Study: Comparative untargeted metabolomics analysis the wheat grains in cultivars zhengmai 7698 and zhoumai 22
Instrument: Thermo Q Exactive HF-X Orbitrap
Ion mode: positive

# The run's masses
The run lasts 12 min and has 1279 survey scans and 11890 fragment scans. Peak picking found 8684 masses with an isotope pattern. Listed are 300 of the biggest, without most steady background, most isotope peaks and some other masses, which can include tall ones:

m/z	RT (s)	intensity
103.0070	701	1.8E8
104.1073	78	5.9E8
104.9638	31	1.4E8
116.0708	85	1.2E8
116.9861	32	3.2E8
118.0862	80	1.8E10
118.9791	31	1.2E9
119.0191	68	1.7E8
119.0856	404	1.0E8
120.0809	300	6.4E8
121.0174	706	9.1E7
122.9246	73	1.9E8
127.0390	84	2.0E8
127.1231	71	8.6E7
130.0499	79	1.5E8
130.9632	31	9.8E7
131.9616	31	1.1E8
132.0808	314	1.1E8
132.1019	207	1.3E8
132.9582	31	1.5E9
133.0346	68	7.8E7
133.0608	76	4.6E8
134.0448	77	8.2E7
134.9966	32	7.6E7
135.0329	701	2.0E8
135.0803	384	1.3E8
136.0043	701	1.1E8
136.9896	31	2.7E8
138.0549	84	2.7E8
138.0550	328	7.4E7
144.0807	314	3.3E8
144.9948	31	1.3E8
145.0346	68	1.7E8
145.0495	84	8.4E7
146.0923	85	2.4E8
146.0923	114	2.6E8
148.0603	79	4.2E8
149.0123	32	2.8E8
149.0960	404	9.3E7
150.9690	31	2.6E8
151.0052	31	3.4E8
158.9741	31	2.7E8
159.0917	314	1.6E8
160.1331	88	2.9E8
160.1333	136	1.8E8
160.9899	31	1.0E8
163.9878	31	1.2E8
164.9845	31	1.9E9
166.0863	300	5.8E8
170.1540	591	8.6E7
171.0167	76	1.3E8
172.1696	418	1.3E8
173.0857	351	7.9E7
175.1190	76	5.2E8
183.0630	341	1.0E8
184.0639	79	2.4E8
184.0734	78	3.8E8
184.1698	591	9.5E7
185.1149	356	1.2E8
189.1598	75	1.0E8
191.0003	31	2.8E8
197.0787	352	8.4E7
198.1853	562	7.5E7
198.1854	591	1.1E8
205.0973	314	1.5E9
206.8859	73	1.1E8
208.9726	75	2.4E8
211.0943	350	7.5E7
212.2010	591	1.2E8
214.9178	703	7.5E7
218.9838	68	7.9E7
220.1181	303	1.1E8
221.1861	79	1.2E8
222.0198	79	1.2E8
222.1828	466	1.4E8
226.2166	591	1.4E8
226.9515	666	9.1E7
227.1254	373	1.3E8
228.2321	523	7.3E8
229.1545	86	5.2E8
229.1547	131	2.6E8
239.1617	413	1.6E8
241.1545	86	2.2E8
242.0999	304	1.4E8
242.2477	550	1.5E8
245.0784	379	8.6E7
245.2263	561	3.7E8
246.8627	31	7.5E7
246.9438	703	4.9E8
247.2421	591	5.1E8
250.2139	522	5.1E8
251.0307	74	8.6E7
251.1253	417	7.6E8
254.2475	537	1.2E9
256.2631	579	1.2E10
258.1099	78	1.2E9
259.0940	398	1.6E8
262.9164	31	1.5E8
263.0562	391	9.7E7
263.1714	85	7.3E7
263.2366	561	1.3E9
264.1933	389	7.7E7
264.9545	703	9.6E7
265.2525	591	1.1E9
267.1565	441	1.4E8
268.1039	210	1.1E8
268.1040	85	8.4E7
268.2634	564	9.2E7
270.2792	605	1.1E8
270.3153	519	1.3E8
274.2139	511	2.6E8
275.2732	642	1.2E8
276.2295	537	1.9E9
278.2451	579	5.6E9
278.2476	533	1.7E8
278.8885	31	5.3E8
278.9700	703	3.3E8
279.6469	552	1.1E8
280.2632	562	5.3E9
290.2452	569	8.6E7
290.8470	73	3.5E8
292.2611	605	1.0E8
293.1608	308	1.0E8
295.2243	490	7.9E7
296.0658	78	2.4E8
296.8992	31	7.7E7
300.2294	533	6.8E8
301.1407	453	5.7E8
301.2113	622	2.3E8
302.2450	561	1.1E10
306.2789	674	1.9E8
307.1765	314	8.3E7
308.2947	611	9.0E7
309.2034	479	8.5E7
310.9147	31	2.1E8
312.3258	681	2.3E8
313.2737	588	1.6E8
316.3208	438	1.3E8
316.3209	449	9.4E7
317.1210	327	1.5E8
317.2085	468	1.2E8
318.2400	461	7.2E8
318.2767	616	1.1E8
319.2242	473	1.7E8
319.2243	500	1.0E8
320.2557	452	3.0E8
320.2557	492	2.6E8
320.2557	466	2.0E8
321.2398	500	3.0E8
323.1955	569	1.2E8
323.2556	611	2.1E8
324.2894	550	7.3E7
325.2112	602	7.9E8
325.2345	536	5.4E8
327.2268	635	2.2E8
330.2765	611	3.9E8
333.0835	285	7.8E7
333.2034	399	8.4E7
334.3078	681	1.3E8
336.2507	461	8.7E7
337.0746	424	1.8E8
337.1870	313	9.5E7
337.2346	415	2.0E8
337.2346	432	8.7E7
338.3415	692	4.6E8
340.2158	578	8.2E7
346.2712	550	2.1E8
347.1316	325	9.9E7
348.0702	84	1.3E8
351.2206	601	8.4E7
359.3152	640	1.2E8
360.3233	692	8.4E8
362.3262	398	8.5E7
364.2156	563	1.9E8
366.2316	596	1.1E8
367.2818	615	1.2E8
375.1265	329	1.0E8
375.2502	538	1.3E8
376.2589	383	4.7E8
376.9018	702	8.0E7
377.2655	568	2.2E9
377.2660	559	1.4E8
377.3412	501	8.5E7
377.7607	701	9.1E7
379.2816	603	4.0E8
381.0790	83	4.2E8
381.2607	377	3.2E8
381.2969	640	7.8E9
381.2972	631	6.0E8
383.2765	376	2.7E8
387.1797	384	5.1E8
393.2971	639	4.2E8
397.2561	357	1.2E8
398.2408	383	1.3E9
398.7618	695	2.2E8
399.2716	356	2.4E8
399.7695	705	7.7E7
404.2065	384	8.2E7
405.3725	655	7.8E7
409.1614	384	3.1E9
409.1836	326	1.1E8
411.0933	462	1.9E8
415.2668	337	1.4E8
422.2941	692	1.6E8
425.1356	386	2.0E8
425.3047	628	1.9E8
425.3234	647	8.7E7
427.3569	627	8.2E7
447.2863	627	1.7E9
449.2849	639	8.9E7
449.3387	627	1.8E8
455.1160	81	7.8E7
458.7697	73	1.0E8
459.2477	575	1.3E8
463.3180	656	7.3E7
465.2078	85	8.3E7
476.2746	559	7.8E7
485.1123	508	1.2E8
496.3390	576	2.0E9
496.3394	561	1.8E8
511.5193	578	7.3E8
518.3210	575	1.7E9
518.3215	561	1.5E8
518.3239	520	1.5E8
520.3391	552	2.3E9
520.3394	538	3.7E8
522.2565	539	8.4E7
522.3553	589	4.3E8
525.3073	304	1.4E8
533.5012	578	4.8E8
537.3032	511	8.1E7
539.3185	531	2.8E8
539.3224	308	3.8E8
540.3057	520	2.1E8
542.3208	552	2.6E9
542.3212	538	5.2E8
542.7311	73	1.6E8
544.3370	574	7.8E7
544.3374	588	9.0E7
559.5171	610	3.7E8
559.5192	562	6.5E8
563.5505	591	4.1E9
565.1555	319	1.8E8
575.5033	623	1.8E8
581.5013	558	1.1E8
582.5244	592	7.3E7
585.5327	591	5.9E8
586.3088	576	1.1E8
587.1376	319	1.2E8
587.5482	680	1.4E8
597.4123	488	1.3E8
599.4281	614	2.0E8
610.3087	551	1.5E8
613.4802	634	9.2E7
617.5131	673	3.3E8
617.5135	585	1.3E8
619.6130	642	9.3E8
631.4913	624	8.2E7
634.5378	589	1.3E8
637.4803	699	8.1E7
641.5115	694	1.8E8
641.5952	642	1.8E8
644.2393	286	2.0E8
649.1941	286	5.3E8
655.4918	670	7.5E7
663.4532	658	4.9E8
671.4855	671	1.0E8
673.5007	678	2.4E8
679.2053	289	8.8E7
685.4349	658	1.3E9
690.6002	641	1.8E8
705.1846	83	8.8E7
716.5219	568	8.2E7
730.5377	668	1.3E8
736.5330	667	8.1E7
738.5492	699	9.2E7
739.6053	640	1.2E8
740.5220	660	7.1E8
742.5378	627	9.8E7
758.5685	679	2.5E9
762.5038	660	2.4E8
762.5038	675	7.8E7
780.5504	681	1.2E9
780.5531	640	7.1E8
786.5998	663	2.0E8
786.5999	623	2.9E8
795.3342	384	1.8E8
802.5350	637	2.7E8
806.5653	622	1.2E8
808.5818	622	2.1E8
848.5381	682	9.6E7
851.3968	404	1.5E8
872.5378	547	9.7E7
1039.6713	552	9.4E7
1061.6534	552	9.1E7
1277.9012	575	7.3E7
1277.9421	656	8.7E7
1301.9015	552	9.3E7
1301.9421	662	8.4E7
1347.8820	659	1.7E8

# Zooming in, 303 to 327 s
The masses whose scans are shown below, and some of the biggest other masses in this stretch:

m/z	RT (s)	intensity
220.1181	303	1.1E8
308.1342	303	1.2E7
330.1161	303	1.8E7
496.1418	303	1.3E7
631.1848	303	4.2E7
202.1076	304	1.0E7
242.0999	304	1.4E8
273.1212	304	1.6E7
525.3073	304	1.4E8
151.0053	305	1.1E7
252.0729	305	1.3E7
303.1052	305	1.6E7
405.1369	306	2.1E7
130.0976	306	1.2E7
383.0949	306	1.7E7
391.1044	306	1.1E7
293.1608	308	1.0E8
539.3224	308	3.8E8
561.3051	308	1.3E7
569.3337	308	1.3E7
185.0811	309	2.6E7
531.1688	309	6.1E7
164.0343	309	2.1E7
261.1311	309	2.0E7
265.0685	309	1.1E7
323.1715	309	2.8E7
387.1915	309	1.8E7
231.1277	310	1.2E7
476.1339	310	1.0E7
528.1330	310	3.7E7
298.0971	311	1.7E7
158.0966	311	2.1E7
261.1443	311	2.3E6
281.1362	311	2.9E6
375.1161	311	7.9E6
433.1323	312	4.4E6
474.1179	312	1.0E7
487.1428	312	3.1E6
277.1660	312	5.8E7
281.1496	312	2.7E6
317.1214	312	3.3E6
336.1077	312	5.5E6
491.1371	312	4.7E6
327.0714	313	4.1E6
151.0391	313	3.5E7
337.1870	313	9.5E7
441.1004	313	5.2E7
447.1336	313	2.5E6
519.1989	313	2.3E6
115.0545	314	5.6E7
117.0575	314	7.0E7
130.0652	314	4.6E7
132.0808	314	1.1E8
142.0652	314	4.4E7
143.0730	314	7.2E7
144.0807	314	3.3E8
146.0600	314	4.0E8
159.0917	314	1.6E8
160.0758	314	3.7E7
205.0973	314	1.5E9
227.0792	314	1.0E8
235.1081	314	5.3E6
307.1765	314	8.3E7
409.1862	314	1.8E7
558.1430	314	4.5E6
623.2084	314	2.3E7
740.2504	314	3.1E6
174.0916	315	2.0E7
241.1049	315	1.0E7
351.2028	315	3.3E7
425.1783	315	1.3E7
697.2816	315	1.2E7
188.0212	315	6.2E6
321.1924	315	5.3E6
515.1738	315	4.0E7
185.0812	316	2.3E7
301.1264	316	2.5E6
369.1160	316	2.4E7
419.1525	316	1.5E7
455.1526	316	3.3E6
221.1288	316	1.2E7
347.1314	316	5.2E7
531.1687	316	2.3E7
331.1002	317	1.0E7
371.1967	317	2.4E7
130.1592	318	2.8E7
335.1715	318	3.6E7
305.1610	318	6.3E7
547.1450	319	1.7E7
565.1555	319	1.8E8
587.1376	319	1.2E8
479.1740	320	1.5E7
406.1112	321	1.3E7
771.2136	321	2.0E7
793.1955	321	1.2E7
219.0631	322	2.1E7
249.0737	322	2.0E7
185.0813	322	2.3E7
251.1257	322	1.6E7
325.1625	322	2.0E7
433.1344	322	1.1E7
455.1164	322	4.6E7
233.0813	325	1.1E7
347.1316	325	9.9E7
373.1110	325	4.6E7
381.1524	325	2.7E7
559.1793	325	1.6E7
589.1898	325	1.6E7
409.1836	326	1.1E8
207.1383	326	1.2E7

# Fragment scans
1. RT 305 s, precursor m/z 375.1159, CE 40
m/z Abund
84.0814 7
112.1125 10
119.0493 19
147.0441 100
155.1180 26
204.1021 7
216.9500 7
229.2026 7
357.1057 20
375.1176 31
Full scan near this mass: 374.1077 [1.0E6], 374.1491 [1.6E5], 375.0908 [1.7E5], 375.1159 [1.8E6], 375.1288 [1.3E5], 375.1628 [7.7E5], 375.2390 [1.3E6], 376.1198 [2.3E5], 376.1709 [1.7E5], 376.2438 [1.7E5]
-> Ion formula probably C16H20N2NaO7+. The spectrum may be mixed.
Assigned peaks: 84.0814 C5H10N+ | 112.1125 C7H14N+ | 119.0493 C8H7O+ | 147.0441 C9H7O2+ | 155.1180 C8H15N2O+ | 204.1021 C12H14NO2+ loss of C4H6NNaO5 | 357.1057 C16H18N2NaO6+ loss of H2O | 375.1176 C16H20N2NaO7+ (precursor)

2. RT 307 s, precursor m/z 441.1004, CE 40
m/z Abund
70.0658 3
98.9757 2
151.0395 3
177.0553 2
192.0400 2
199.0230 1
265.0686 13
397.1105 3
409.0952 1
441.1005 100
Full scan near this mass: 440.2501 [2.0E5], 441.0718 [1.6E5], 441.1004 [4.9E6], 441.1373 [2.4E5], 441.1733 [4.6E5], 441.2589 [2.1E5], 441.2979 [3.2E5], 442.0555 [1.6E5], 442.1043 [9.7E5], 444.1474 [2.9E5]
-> Losses from the precursor: CO2 to 397.1105, C6H8O6 to 265.0686. Low-mass fragments fit 70.0658 C4H8N+. Commonly read as 70.0658 (proline immonium), though other structures fit. Formula: undetermined. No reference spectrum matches.

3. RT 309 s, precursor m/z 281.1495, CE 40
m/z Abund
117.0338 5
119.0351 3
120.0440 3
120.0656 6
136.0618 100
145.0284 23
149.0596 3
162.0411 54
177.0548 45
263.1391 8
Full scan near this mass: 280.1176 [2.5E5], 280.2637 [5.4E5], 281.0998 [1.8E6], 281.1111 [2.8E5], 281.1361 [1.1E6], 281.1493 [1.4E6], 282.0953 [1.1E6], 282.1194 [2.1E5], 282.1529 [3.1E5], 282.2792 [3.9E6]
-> Likely formula C14H20N2O4 ([M+H]+, ion C14H21N2O4+). The spectrum may be mixed.

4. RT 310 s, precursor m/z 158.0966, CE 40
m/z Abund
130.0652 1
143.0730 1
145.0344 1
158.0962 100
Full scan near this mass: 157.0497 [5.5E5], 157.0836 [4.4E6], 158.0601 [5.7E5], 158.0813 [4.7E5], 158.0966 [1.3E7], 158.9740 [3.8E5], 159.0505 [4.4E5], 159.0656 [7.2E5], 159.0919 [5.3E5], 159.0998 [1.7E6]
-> Composition C11H12N+; not identified further.
Assigned peaks: 130.0652 C9H8N+ loss of C2H4 | 143.0730 C10H9N+• | 158.0962 C11H12N+ (precursor)

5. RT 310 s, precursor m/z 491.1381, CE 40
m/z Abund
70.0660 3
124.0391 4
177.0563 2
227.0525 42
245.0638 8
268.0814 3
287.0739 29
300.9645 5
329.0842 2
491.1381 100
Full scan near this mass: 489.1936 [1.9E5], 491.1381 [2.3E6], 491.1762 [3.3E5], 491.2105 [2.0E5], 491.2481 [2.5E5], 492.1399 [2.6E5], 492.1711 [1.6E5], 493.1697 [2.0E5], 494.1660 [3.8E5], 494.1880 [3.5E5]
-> Likely formula C18H28O14 ([M+Na]+, ion C18H28NaO14+).
Ranked candidates for C18H28O14 [M+Na]+: CC(=O)OCC1OC(OC2(CO)OC(COC(C)=O)C(OC(C)=O)C2O)C(O)C(O)C1O (6%) | CC(=O)OCC1OC(OC2(COC(C)=O)OC(CO)C(O)C2O)C(O)C(OC(C)=O)C1O (4%) | CC(=O)OCC1OC(CO)(OC2OC(CO)C(O)C(OC(C)=O)C2O)C(O)C1OC(C)=O (3%) | none of these (87%)
Assigned peaks: 227.0525 C8H12NaO6+ | 245.0638 C8H14NaO7+ | 287.0739 C10H16NaO8+ | 329.0842 C12H18NaO9+ loss of C6H10O5 | 491.1381 C18H28NaO14+ (precursor)

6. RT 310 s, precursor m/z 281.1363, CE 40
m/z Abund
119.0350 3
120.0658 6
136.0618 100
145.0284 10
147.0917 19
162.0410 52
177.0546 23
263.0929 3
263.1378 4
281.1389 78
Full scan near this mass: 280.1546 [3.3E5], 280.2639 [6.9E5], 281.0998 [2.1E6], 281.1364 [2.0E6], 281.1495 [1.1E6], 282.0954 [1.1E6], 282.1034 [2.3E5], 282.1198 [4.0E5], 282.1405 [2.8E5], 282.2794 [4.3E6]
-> Low-mass fragments fit 147.0917 C9H11N2+, 120.0658 C4H10NO3+. Formula candidates: C11H17N6O3+ 0.14. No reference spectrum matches. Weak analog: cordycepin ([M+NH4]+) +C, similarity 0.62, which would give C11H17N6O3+. The spectrum may be mixed.

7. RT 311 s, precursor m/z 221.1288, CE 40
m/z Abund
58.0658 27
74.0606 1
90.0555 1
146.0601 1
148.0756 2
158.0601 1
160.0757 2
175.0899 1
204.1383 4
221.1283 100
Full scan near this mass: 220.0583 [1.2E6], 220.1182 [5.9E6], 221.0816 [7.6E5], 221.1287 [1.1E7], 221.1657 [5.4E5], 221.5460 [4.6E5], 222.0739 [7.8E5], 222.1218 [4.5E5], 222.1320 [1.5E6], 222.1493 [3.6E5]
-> Tentatively O=c1cccc2n1CC1CC2CN(CO)C1 or a related isomer (C12H16N2O2, [M+H]+).
Ranked candidates for C12H16N2O2 [M+H]+: O=c1cccc2n1CC1CC2CN(CO)C1 (37%) | CN1CC2CC(C1)C(O)n1c2cccc1=O (6%) | none of these (57%)
Assigned peaks: 58.0658 C3H8N+ loss of C9H9NO2 | 74.0606 C3H8NO+ loss of C9H9NO | 148.0756 C9H10NO+ loss of C3H7NO | 160.0757 C10H10NO+ loss of C2H7NO | 221.1283 C12H17N2O2+ (precursor)

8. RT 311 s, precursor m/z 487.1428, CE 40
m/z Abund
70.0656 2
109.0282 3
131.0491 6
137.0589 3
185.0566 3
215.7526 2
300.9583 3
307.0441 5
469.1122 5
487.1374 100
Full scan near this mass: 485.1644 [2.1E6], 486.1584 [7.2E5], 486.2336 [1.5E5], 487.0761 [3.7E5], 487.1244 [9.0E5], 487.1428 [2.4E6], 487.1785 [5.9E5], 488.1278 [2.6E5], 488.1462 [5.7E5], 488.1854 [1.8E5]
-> Low-mass fragments fit 70.0656 C4H8N+. Commonly read as 70.0656 (proline immonium), though other structures fit. Formula: undetermined. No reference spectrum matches.

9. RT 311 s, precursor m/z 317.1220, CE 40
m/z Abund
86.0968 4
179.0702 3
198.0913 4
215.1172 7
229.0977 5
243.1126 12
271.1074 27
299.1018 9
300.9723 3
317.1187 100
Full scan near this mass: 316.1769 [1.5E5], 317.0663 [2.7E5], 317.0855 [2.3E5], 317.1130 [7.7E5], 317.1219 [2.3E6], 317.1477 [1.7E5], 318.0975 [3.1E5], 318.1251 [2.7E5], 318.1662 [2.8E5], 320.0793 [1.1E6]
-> Low-mass fragments fit 86.0968 C5H12N+. Formula: undetermined. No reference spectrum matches.

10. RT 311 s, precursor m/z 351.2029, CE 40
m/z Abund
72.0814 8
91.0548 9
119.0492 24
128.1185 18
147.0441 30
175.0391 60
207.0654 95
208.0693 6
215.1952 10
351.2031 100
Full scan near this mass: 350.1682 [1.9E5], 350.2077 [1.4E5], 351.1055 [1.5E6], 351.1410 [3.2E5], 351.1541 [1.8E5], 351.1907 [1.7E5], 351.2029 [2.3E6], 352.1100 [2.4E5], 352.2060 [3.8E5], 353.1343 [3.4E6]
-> Likely formula C17H26N4O4 ([M+H]+, ion C17H27N4O4+). Class: Cinnamic acids and derivatives.
Ranked candidates for C17H26N4O4 [M+H]+: CNC(=N)NCCCCNC(=O)C=Cc1cc(OC)c(O)c(OC)c1 (in silico) (11%) | none of these (89%)
Assigned peaks: 72.0814 C4H10N+ | 91.0548 C7H7+ | 119.0492 C8H7O+ | 128.1185 C6H14N3+ | 147.0441 C9H7O2+ | 175.0391 C10H7O3+ loss of C7H20N4O | 207.0654 C11H11O4+ loss of C6H16N4 | 351.2031 C17H27N4O4+ (precursor)

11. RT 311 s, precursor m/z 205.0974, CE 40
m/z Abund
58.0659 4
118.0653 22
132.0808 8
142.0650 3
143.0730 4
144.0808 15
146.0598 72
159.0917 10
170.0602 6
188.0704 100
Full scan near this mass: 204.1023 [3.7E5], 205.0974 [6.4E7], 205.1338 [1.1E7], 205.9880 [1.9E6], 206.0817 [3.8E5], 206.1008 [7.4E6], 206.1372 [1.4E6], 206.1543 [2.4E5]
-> Level 2: Tryptophan | C11H12N2O2 | [M+H]+ | NC(Cc1c[nH]c2ccccc12)C(=O)O Could also be O=C(O)CNCc1c[nH]c2ccccc12. Class: Organoheterocyclic compounds / Indoles and derivatives.
Assigned peaks: 118.0653 C8H8N+ loss of C3H5NO2 | 132.0808 C9H10N+ loss of C2H3NO2 | 142.0650 C10H8N+ loss of CH5NO2 | 144.0808 C10H10N+ loss of CH3NO2 | 146.0598 C9H8NO+ loss of C2H5NO | 159.0917 C10H11N2+ loss of CH2O2 | 170.0602 C11H8NO+ loss of H2O + NH3 | 188.0704 C11H10NO2+ loss of NH3

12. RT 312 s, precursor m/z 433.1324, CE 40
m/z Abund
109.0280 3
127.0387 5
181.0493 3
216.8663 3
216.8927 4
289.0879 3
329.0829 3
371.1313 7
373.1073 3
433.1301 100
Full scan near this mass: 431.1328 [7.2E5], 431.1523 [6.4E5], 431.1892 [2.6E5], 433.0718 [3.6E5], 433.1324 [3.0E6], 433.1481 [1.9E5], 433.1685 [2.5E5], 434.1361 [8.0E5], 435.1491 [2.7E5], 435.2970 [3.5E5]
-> Losses from the precursor: C12H20O10 to 109.0280. Formula: undetermined. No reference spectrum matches.

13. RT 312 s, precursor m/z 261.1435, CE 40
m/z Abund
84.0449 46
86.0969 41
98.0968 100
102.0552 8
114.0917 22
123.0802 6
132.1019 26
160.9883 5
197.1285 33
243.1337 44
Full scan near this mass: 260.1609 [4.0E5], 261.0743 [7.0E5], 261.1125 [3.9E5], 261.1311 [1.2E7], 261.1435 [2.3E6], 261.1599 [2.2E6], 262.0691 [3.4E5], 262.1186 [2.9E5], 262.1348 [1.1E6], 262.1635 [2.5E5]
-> Likely formula C11H20N2O5 ([M+H]+, ion C11H21N2O5+). Class: Carboxylic acids and derivatives.
Ranked candidates for C11H20N2O5 [M+H]+: CC(=O)NCCCCNC(CCC(=O)O)C(=O)O (6%) | Glu-Leu, CC(C)CC(NC(=O)C(N)CCC(=O)O)C(=O)O (4%) | none of these (90%)
Assigned peaks: 84.0449 C4H6NO+ loss of C7H15NO4 | 86.0969 C5H12N+ loss of C6H9NO5 | 98.0968 C6H12N+ loss of C5H9NO5 | 102.0552 C4H8NO2+ loss of C7H13NO3 | 114.0917 C6H12NO+ loss of C5H9NO4 | 123.0802 C8H11O+ loss of C3H10N2O4 | 132.1019 C6H14NO2+ loss of C5H7NO3 | 197.1285 C10H17N2O2+ loss of CH2O2 + H2O | 243.1337 C11H19N2O4+ loss of H2O

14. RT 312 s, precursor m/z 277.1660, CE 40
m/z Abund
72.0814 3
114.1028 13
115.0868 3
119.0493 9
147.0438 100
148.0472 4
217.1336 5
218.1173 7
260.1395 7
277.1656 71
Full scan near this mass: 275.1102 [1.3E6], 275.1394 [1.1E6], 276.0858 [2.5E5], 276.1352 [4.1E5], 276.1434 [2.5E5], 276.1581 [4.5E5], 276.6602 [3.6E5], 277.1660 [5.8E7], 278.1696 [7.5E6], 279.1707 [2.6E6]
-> C14H20N4O2, seen as [M+H]+. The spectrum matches Coumaroyl agmatine, C(CCCNC(=O)C=Cc1ccc(O)cc1)N=C(N)N (MSI level 2).
Assigned peaks: 72.0814 C4H10N+ | 114.1028 C5H12N3+ from *CCCCN=C(N)N | 115.0868 C5H11N2O+ loss of C9H10N2O | 119.0493 C8H7O+ from *C=Cc1ccc(O)cc1 | 147.0438 C9H7O2+ coumaroyl acylium | 217.1336 C13H17N2O+ loss of CH4N2O | 218.1173 C13H16NO2+ from *CCCCNC(=O)C=Cc1ccc(O)cc1 | 260.1395 C14H18N3O2+ loss of NH3 | 277.1656 C14H21N4O2+ (precursor)

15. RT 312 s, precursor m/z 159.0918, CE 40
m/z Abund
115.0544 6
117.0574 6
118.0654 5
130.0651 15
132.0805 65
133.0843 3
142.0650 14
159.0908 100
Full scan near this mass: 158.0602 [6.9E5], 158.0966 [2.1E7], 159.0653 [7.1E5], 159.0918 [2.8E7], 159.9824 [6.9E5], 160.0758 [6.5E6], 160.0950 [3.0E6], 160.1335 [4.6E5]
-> Composition C10H11N2+; not identified further.
Assigned peaks: 115.0544 C9H7+ loss of CH4N2 | 118.0654 C8H8N+ loss of C2H3N | 130.0651 C9H8N+ loss of CH3N | 132.0805 C9H10N+ loss of HCN | 142.0650 C10H8N+ loss of NH3 | 159.0908 C10H11N2+ (precursor)

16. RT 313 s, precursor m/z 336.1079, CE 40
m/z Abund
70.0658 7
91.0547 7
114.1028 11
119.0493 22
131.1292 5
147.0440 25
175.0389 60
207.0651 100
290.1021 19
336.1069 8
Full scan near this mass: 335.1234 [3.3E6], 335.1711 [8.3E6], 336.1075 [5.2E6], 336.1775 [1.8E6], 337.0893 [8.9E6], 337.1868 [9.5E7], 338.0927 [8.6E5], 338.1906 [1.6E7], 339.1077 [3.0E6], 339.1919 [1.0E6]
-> Composition C16H18NO7+; not identified further.
Assigned peaks: 70.0658 C4H8N+ | 91.0547 C7H7+ | 119.0493 C8H7O+ | 147.0440 C9H7O2+ loss of C7H11NO5 | 175.0389 C10H7O3+ loss of C6H11NO4 | 207.0651 C11H11O4+ loss of C5H7NO3 | 290.1021 C15H16NO5+ loss of CH2O2 | 336.1069 C16H18NO7+ (precursor)

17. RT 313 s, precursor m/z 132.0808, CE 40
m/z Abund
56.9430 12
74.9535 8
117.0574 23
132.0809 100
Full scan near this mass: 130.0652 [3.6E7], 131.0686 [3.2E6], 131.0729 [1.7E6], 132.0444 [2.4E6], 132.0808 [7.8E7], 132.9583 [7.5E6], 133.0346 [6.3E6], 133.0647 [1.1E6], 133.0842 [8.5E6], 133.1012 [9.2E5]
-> Appears at about the same time as scan 15, whose fragments include this mass, so it may be a piece broken off in the ion source. From this scan alone: Composition C9H10N+; not identified further.
Assigned peaks: 117.0574 C8H7N+• | 132.0809 C9H10N+ (precursor)

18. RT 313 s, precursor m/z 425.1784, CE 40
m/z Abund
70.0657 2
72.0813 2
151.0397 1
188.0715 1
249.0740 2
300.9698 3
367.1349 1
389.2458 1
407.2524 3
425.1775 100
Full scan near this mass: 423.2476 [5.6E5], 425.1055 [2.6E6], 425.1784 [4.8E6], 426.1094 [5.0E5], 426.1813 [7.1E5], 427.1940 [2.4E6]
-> Low-mass fragments fit 72.0813 C4H10N+, 70.0657 C4H8N+. Commonly read as 70.0657 (proline immonium), though other structures fit. Formula: undetermined. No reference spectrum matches.

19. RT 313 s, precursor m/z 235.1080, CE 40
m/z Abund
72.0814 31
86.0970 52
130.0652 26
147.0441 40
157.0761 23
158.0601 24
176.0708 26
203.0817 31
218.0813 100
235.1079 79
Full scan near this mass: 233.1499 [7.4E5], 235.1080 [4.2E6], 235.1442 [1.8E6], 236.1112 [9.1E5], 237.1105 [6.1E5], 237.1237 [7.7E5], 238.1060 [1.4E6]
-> Likely formula C12H14N2O3 ([M+H]+, ion C12H15N2O3+).
Assigned peaks: 72.0814 C4H10N+ loss of C8H5NO3 | 130.0652 C9H8N+ loss of C3H7NO3 | 147.0441 C9H7O2+ loss of C3H8N2O | 157.0761 C10H9N2+ loss of C2H6O3 | 158.0601 C10H8NO+ loss of C2H7NO2 | 176.0708 C10H10NO2+ loss of C2H5NO | 203.0817 C11H11N2O2+ loss of CH4O | 218.0813 C12H12NO3+ loss of NH3 | 235.1079 C12H15N2O3+ (precursor)

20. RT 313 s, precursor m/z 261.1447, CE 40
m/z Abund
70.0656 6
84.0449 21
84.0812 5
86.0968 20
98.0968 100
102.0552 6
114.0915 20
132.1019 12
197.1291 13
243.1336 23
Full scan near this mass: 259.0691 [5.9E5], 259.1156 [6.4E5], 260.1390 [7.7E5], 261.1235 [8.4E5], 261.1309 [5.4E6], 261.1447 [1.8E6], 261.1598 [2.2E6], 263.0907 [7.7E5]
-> Likely formula C11H20N2O5 ([M+H]+, ion C11H21N2O5+). Class: Carboxylic acids and derivatives.
Ranked candidates for C11H20N2O5 [M+H]+: CC(=O)NCCCCNC(CCC(=O)O)C(=O)O (6%) | Glu-Leu, CC(C)CC(NC(=O)C(N)CCC(=O)O)C(=O)O (4%) | none of these (90%)
Assigned peaks: 70.0656 C4H8N+ loss of C7H13NO5 | 84.0449 C4H6NO+ loss of C7H15NO4 | 84.0812 C5H10N+ loss of C6H11NO5 | 86.0968 C5H12N+ loss of C6H9NO5 | 98.0968 C6H12N+ loss of C5H9NO5 | 102.0552 C4H8NO2+ loss of C7H13NO3 | 114.0915 C6H12NO+ loss of C5H9NO4 | 132.1019 C6H14NO2+ loss of C5H7NO3 | 197.1291 C10H17N2O2+ loss of CH2O2 + H2O | 243.1336 C11H19N2O4+ loss of H2O

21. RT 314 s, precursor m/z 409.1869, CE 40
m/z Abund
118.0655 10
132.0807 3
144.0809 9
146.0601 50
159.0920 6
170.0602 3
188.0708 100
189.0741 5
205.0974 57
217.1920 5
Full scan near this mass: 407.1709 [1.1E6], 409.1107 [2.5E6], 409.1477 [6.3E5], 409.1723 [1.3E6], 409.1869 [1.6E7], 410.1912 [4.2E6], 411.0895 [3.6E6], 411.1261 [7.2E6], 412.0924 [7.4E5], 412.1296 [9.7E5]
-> Appears at about the same time as scan 11, and the two masses fit one molecule, C11H12N2O2, as [M+H]+ there and [2M+H]+ here. That would make the ion C22H25N4O4+.
Assigned peaks: 118.0655 C8H8N+ | 144.0809 C10H10N+ | 146.0601 C9H8NO+ | 159.0920 C10H11N2+ | 188.0708 C11H10NO2+ | 205.0974 C11H13N2O2+

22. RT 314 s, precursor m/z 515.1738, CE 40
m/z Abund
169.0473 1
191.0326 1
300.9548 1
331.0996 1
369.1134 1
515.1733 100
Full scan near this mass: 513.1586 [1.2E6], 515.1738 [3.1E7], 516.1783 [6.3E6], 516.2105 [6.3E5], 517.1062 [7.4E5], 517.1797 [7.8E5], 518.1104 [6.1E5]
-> Composition C21H32NaO13+; not identified further.

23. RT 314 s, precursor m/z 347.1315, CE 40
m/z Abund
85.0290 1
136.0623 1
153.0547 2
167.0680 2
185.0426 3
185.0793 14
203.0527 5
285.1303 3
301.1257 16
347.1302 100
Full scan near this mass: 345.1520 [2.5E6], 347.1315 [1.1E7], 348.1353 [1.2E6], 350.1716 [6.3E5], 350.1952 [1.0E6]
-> Likely formula C13H24O9 ([M+Na]+, ion C13H24NaO9+).
Assigned peaks: 85.0290 C4H5O2+ | 153.0547 C8H9O3+ | 167.0680 C7H12NaO3+ loss of C6H12O6 | 185.0426 C6H10NaO5+ loss of C7H14O4 | 185.0793 C7H14NaO4+ loss of C6H10O5 | 203.0527 C6H12NaO6+ loss of C7H12O3 | 285.1303 C12H22NaO6+ loss of CH2O3 | 301.1257 C12H22NaO7+ loss of CH2O2 | 347.1302 C13H24NaO9+ (precursor)

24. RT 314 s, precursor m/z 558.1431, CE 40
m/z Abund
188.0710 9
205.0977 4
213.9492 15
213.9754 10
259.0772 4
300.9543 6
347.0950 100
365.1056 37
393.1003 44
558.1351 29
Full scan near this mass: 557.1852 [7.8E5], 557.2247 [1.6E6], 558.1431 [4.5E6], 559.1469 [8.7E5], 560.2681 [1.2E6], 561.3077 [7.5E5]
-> Likely formula C21H29NO15 ([M+Na]+, ion C21H29NNaO15+).
Ranked candidates for C21H29NO15 [M+Na]+: COc1ccc2c(c1)OC(OC1OC(COC3OC(CO)C(O)C(O)C3O)C(O)C(O)C1O)C(=O)N2O (in silico) (7%) | COc1ccc2c(c1)OC(OC1OC(CO)C(OC3OC(CO)C(O)C(O)C3O)C(O)C1O)C(=O)N2O (in silico) (5%) | none of these (88%)
Assigned peaks: 188.0710 C11H10NO2+ | 259.0772 C18H11O2+ | 347.0950 C12H20NaO10+ | 365.1056 C12H22NaO11+ loss of C9H7NO4 | 393.1003 C13H22NaO12+ loss of C8H7NO3

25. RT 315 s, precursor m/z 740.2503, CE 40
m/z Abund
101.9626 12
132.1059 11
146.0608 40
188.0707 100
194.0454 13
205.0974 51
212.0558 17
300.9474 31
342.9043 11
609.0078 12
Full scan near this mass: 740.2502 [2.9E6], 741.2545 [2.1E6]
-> Formula: undetermined. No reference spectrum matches.

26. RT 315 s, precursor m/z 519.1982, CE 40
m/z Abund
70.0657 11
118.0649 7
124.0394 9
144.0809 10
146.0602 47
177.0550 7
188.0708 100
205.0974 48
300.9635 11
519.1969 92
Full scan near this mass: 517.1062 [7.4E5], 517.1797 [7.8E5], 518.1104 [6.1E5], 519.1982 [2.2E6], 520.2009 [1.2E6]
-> Low-mass fragments fit 144.0809 C10H10N+, 118.0649 C8H8N+, 70.0657 C4H8N+. Formula: undetermined. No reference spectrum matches.

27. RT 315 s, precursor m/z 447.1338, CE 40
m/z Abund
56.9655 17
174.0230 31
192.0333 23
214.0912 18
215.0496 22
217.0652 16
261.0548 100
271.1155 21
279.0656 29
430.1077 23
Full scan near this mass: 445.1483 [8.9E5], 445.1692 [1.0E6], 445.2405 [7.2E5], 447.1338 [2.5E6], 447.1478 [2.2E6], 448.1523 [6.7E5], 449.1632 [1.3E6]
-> Losses from the precursor: NH3 to 430.1077. Formula candidates: C20H23N4O6S+ 0.81. If right, neutral C20H22N4O6S, [M+H]+. Assuming C20H23N4O6S+: fragments: 430.1077 C20H20N3O6S+, 271.1155 C17H19OS+, 192.0333 C6H10NO4S+, 174.0230 C6H8NO3S+. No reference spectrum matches.

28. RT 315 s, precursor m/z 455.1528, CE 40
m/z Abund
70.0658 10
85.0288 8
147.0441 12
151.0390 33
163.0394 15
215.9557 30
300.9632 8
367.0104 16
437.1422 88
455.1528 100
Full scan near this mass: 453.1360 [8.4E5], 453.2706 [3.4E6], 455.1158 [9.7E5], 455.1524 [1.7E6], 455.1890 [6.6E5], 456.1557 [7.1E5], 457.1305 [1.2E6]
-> Losses from the precursor: H2O to 437.1422. Low-mass fragments fit 85.0288 C4H5O2+, 70.0658 C4H8N+. Formula: undetermined. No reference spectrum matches.

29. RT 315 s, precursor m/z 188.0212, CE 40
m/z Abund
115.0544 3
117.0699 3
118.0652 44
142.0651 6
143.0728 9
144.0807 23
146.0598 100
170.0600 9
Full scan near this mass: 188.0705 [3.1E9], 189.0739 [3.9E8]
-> Formula: undetermined. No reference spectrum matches. The spectrum may be mixed.

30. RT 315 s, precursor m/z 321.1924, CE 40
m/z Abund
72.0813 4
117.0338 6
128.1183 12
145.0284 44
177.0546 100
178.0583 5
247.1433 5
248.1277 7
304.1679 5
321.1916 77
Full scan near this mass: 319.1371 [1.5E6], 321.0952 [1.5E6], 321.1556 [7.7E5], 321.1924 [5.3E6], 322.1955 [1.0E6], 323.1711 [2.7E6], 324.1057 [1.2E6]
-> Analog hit: Feruloyl agmatine | COc1cc(C=CC(=O)NCCCCN=C(N)N)ccc1O | [M+H]+ | delta +14.0157 | +CH2. So [M+H]+ of C16H24N4O3. The link is tentative.
Assigned peaks: 117.0338 C8H5O+ | 128.1183 C6H14N3+ loss of C10H11NO3 | 145.0284 C9H5O2+ loss of C7H20N4O | 177.0546 C10H9O3+ loss of C6H16N4 | 321.1916 C16H25N4O3+ (precursor)

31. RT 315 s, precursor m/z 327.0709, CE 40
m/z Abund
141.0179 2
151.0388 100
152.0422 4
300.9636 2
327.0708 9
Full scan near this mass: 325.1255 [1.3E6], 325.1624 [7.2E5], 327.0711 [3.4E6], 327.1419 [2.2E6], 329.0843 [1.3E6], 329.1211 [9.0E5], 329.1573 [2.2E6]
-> Ion C14H15O9+; neutral C14H14O9, RDBE 8; structure open.
Assigned peaks: 151.0388 C8H7O3+ loss of C6H8O6 | 327.0708 C14H15O9+ (precursor)

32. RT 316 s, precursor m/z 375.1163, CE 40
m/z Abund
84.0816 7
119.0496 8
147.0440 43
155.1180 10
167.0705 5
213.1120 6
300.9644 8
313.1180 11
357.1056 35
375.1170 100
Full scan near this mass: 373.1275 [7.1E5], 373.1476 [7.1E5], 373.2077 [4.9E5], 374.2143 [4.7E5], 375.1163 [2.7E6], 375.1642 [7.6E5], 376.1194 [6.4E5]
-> Ion formula probably C16H20N2NaO7+.
Assigned peaks: 84.0816 C5H10N+ | 119.0496 C8H7O+ | 147.0440 C9H7O2+ | 155.1180 C8H15N2O+ | 167.0705 C9H11O3+ | 213.1120 C11H17O4+ loss of C5H3N2NaO3 | 313.1180 C15H18N2NaO4+ loss of CH2O3 | 357.1056 C16H18N2NaO6+ loss of H2O | 375.1170 C16H20N2NaO7+ (precursor)

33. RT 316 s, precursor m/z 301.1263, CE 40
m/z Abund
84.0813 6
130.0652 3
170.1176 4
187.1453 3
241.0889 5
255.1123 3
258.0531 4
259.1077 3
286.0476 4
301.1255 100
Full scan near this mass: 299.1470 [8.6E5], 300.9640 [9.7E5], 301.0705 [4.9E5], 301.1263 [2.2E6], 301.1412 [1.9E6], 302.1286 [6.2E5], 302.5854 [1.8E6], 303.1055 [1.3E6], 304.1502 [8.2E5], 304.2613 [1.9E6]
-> Comes out with scan 23, whose fragments include this mass, so it may be a piece formed before the scan. Going by this scan only: Low-mass fragments fit 130.0652 C9H8N+, 84.0813 C5H10N+. Commonly read as 130.0652 (indole methylene), 84.0813 (lysine or pipecolate immonium), though other structures fit. Formula: undetermined. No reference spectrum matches. The spectrum may be mixed.

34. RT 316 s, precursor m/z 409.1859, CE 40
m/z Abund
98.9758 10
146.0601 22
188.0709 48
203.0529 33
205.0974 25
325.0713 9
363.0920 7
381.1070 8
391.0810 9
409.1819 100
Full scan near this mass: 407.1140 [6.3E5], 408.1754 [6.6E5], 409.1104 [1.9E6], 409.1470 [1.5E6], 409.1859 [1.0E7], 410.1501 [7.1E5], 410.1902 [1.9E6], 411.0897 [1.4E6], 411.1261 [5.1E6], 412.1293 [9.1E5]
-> Elutes with scan 11, and together they fit one molecule, C11H12N2O2, as [M+H]+ there and [2M+H]+ here. Going by this scan only: The ion at 205.0974 would be the monomer if this is a proton-bound dimer. Formula: undetermined. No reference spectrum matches.

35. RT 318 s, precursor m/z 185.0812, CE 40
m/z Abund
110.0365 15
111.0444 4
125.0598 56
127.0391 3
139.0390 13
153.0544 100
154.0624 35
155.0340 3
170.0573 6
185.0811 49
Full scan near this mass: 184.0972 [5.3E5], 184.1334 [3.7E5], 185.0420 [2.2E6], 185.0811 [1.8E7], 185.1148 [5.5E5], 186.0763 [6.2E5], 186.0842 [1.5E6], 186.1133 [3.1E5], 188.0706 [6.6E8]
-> Level 2: 3,4,5-Trimethoxyphenol | C9H12O4 | [M+H]+ | COc1cc(O)cc(OC)c1OC. (Benzenoids / Phenols).
Assigned peaks: 110.0365 C6H6O2+• | 111.0444 C6H7O2+ loss of C3H6O2 | 125.0598 C7H9O2+ loss of C2H4O2 | 127.0391 C6H7O3+ loss of C3H6O | 139.0390 C7H7O3+ loss of C2H6O | 153.0544 C8H9O3+ loss of CH4O | 154.0624 C8H10O3+• | 155.0340 C7H7O4+ loss of C2H6 | 185.0811 C9H13O4+ (precursor)

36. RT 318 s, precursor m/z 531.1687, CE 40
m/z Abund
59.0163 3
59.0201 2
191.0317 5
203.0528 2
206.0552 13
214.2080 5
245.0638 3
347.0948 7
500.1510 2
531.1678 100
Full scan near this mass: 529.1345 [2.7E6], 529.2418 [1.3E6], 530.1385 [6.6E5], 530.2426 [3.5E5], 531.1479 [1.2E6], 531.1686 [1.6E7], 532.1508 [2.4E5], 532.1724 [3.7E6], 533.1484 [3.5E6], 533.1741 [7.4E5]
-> Likely formula C21H32O14 ([M+Na]+, ion C21H32NaO14+).
Assigned peaks: 191.0317 C8H8NaO4+ | 203.0528 C6H12NaO6+ | 206.0552 C9H11NaO4+• | 245.0638 C8H14NaO7+ | 347.0948 C12H20NaO10+ loss of C9H12O4 | 500.1510 C20H29NaO13+• | 531.1678 C21H32NaO14+ (precursor)

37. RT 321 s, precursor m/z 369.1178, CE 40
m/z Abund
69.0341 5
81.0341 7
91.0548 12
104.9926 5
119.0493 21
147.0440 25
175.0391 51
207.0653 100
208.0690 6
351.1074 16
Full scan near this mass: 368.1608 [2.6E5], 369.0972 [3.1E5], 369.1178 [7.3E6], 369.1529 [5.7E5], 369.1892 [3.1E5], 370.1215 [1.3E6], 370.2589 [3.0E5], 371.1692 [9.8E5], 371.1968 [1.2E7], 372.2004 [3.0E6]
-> Composition C17H21O9+; not identified further.
Assigned peaks: 69.0341 C4H5O+ | 81.0341 C5H5O+ | 91.0548 C7H7+ | 119.0493 C8H7O+ | 147.0440 C9H7O2+ | 175.0391 C10H7O3+ loss of C7H14O6 | 207.0653 C11H11O4+ loss of C6H10O5 | 351.1074 C17H19O8+ loss of H2O

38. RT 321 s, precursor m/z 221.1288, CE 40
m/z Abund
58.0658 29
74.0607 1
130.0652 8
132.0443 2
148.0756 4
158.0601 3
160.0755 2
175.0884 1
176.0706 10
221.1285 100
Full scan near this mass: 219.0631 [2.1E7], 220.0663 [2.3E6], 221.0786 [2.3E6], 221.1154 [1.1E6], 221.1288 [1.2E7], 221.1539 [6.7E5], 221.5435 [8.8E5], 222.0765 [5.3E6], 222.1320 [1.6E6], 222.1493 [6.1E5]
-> Likely formula C12H16N2O2 ([M+H]+, ion C12H17N2O2+).
Ranked candidates for C12H16N2O2 [M+H]+: O=c1cccc2n1CC1CC2CN(CO)C1 (46%) | C[N+]1([O-])CC2CC(C1)c1cccc(=O)n1C2 (3%) | none of these (51%)
Assigned peaks: 58.0658 C3H8N+ loss of C9H9NO2 | 74.0607 C3H8NO+ loss of C9H9NO | 130.0652 C9H8N+ loss of C3H9NO2 | 132.0443 C8H6NO+ loss of C4H11NO | 148.0756 C9H10NO+ loss of C3H7NO | 158.0601 C10H8NO+ | 160.0755 C10H10NO+ loss of C2H7NO | 176.0706 C10H10NO2+ loss of C2H7N | 221.1285 C12H17N2O2+ (precursor)

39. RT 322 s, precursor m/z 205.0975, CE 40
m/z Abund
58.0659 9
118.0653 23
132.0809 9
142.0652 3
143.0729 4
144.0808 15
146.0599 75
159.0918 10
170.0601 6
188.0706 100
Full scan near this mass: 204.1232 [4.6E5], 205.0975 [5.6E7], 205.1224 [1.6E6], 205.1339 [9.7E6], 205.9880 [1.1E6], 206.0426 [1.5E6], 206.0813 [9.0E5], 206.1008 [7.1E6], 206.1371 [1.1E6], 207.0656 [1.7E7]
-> Level 2: Tryptophan | C11H12N2O2 | [M+H]+ | NC(Cc1c[nH]c2ccccc12)C(=O)O Alternative with the same formula: O=C(O)CNCc1c[nH]c2ccccc12.
Assigned peaks: 118.0653 C8H8N+ loss of C3H5NO2 | 132.0809 C9H10N+ loss of C2H3NO2 | 142.0652 C10H8N+ loss of CH5NO2 | 144.0808 C10H10N+ loss of CH3NO2 | 146.0599 C9H8NO+ loss of C2H5NO | 159.0918 C10H11N2+ loss of CH2O2 | 170.0601 C11H8NO+ loss of H2O + NH3 | 188.0706 C11H10NO2+ loss of NH3

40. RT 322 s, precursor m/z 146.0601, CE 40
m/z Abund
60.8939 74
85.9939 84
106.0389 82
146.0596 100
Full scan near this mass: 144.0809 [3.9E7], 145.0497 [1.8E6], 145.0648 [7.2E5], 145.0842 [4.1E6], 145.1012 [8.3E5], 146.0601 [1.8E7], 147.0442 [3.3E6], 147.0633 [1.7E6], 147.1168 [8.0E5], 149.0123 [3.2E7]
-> Elutes with scan 11, which has this ion among its fragments, so it may be a piece formed before the scan. Without that clue: Ion formula probably C9H8NO+. May be an in-source fragment. Much of the strong signal is not assigned to this ion.

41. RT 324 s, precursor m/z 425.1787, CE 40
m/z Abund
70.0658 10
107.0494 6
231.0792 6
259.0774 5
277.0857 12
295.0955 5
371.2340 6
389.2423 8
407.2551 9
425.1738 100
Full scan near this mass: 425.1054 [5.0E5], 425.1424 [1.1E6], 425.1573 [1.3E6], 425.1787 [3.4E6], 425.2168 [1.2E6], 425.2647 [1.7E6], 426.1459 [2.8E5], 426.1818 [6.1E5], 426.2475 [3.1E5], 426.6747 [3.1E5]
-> Low-mass fragments fit 107.0494 C7H7O+, 70.0658 C4H8N+. Commonly read as 70.0658 (proline immonium), though other structures fit. Formula: undetermined. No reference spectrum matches. The spectrum may be mixed.

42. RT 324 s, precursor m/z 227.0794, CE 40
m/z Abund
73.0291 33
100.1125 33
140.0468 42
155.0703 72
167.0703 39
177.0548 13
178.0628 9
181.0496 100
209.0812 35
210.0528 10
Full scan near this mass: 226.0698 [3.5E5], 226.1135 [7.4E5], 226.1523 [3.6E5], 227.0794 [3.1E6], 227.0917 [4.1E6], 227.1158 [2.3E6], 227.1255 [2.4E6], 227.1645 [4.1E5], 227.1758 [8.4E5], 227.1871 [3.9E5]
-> This mass peaks at the same time as that of scan 11, and together they fit one molecule, C11H12N2O2, as [M+H]+ there and [M+Na]+ here. Going by this scan only: Low-mass fragments fit 73.0291 C3H5O2+. Formula: undetermined. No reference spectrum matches. The spectrum may be mixed.

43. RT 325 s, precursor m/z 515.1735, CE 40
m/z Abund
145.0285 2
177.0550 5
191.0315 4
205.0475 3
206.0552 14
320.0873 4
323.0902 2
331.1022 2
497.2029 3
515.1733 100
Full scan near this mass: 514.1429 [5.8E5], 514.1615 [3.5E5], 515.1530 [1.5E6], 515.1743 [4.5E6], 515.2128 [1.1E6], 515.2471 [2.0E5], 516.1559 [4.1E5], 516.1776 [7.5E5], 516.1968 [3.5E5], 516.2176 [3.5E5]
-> Formula: undetermined. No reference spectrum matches.

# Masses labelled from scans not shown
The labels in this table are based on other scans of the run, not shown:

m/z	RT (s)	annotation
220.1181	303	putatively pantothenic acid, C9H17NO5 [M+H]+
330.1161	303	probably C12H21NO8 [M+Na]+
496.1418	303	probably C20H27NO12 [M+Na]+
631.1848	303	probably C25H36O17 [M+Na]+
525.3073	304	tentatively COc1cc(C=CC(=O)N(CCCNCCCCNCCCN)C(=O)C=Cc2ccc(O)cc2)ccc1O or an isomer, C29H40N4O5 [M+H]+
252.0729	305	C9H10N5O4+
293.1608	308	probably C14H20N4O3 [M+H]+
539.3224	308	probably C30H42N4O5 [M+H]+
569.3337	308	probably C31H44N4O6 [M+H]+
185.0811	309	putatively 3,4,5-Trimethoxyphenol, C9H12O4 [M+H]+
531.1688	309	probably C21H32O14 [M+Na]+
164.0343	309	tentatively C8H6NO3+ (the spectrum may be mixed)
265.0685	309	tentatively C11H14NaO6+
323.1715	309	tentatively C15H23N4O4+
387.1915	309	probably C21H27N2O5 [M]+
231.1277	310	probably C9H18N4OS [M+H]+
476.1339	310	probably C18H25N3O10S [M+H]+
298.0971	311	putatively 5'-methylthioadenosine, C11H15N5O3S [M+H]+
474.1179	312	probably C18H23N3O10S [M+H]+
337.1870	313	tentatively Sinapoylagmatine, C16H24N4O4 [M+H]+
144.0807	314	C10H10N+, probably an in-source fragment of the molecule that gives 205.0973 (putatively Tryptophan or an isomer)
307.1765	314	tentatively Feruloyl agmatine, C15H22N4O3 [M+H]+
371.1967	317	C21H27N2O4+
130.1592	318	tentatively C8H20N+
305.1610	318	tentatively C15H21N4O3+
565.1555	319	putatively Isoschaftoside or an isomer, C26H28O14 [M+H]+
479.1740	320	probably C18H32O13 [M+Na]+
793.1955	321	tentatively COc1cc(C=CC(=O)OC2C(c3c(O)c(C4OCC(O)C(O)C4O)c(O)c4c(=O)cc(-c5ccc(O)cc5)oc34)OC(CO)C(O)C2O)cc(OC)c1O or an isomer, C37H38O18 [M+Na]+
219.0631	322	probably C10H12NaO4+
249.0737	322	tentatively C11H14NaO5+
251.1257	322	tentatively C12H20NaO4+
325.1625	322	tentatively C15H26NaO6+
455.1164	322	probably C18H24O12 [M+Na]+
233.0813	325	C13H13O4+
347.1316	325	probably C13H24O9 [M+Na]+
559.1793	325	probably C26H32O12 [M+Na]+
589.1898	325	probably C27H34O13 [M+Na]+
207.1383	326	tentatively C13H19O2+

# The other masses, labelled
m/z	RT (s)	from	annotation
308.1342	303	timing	probably [M+H]+ of the molecule that gives 330.1161 (C12H21NO8)
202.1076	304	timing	probably [M+H-H2O]+ of the molecule that gives 220.1181 (putatively pantothenic acid)
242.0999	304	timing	probably [M+Na]+ of the molecule that gives 220.1181 (putatively pantothenic acid)
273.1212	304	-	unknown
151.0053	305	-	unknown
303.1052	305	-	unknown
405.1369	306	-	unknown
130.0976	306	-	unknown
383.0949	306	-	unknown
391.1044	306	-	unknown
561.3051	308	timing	probably [M+Na]+ of the molecule that gives 539.3224 (C30H42N4O5)
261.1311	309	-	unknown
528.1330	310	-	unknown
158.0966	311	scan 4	C11H12N+
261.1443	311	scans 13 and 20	probably C11H20N2O5 [M+H]+
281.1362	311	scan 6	unknown
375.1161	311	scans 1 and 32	tentatively C16H20N2NaO7+ (the spectrum may be mixed)
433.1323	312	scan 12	unknown
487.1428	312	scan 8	unknown
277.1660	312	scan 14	putatively Coumaroyl agmatine, C14H20N4O2 [M+H]+
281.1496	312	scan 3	probably C14H20N2O4 [M+H]+ (the spectrum may be mixed)
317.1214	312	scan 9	unknown
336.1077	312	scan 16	C16H18NO7+
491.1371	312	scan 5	probably C18H28O14 [M+Na]+
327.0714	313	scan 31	C14H15O9+
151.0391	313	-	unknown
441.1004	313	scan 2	unknown
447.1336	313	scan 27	unknown
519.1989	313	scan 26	unknown
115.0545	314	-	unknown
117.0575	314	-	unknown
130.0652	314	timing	probably an in-source fragment of the molecule that gives 159.0917 (C10H11N2+)
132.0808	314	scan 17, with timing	C9H10N+, probably an in-source fragment of the molecule that gives 159.0917 (C10H11N2+)
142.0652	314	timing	probably an in-source fragment of the molecule that gives 159.0917 (C10H11N2+)
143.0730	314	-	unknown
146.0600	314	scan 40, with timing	C9H8NO+, probably an in-source fragment of the molecule that gives 205.0973 (putatively Tryptophan or an isomer)
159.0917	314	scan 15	C10H11N2+
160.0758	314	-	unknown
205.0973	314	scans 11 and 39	putatively Tryptophan or an isomer, C11H12N2O2 [M+H]+
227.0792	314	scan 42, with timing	probably [M+Na]+ of the molecule that gives 205.0973 (putatively Tryptophan or an isomer)
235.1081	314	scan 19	probably C12H14N2O3 [M+H]+
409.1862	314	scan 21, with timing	probably [2M+H]+ of the molecule that gives 205.0973 (putatively Tryptophan or an isomer)
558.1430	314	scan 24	probably C21H29NO15 [M+Na]+
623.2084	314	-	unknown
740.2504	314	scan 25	unknown
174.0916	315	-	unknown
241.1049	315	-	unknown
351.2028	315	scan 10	probably C17H26N4O4 [M+H]+
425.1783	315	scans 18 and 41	unknown
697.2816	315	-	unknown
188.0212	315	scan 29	unknown
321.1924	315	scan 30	probably C16H24N4O3 [M+H]+
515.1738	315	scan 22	probably C21H32NaO13+
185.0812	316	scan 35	putatively 3,4,5-Trimethoxyphenol, C9H12O4 [M+H]+
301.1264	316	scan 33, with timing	probably an in-source fragment of the molecule that gives 347.1314 (C13H24O9)
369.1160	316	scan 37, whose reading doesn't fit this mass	unknown
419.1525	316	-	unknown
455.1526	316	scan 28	unknown
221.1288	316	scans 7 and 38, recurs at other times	tentatively O=c1cccc2n1CC1CC2CN(CO)C1 or an isomer, C12H16N2O2 [M+H]+ (perhaps background, or a peak's tail)
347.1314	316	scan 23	probably C13H24O9 [M+Na]+
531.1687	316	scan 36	probably C21H32O14 [M+Na]+
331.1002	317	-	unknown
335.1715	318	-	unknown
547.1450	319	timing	probably [M+H-H2O]+ of the molecule that gives 565.1555 (putatively Isoschaftoside or an isomer)
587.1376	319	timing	probably [M+Na]+ of the molecule that gives 565.1555 (putatively Isoschaftoside or an isomer)
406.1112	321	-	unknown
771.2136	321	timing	probably [M+H]+ of the molecule that gives 793.1955 (C37H38O18)
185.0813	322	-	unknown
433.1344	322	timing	probably [M+H]+ of the molecule that gives 455.1164 (C18H24O12)
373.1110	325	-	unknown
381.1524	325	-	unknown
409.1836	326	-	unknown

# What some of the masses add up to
- At 303 s, 3 masses probably come from one molecule, putatively pantothenic acid (C9H17NO5): 220.1181 [M+H]+, 242.0999 [M+Na]+ and 202.1076 [M+H-H2O]+.
- At 303 s, 2 masses probably come from one molecule, C12H21NO8: 330.1161 [M+Na]+ and 308.1342 [M+H]+.
- At 308 s, 2 masses probably come from one molecule, C30H42N4O5: 539.3224 [M+H]+ and 561.3051 [M+Na]+.
- At 314 s, 5 masses probably come from one molecule, putatively Tryptophan or an isomer (C11H12N2O2): 205.0973 [M+H]+, 227.0792 [M+Na]+, 409.1862 [2M+H]+, 144.0807 fragment and 146.0600 fragment.
- At 316 s, 2 masses probably come from one molecule, C13H24O9: 347.1314 [M+Na]+ and 301.1264 fragment.
- At 319 s, 3 masses probably come from one molecule, putatively Isoschaftoside or an isomer (C26H28O14): 565.1555 [M+H]+, 587.1376 [M+Na]+ and 547.1450 [M+H-H2O]+.
- At 321 s, 2 masses probably come from one molecule, tentatively COc1cc(C=CC(=O)OC2C(c3c(O)c(C4OCC(O)C(O)C4O)c(O)c4c(=O)cc(-c5ccc(O)cc5)oc34)OC(CO)C(O)C2O)cc(OC)c1O or an isomer (C37H38O18): 793.1955 [M+Na]+ and 771.2136 [M+H]+.
- At 322 s, 2 masses probably come from one molecule, C18H24O12: 455.1164 [M+Na]+ and 433.1344 [M+H]+.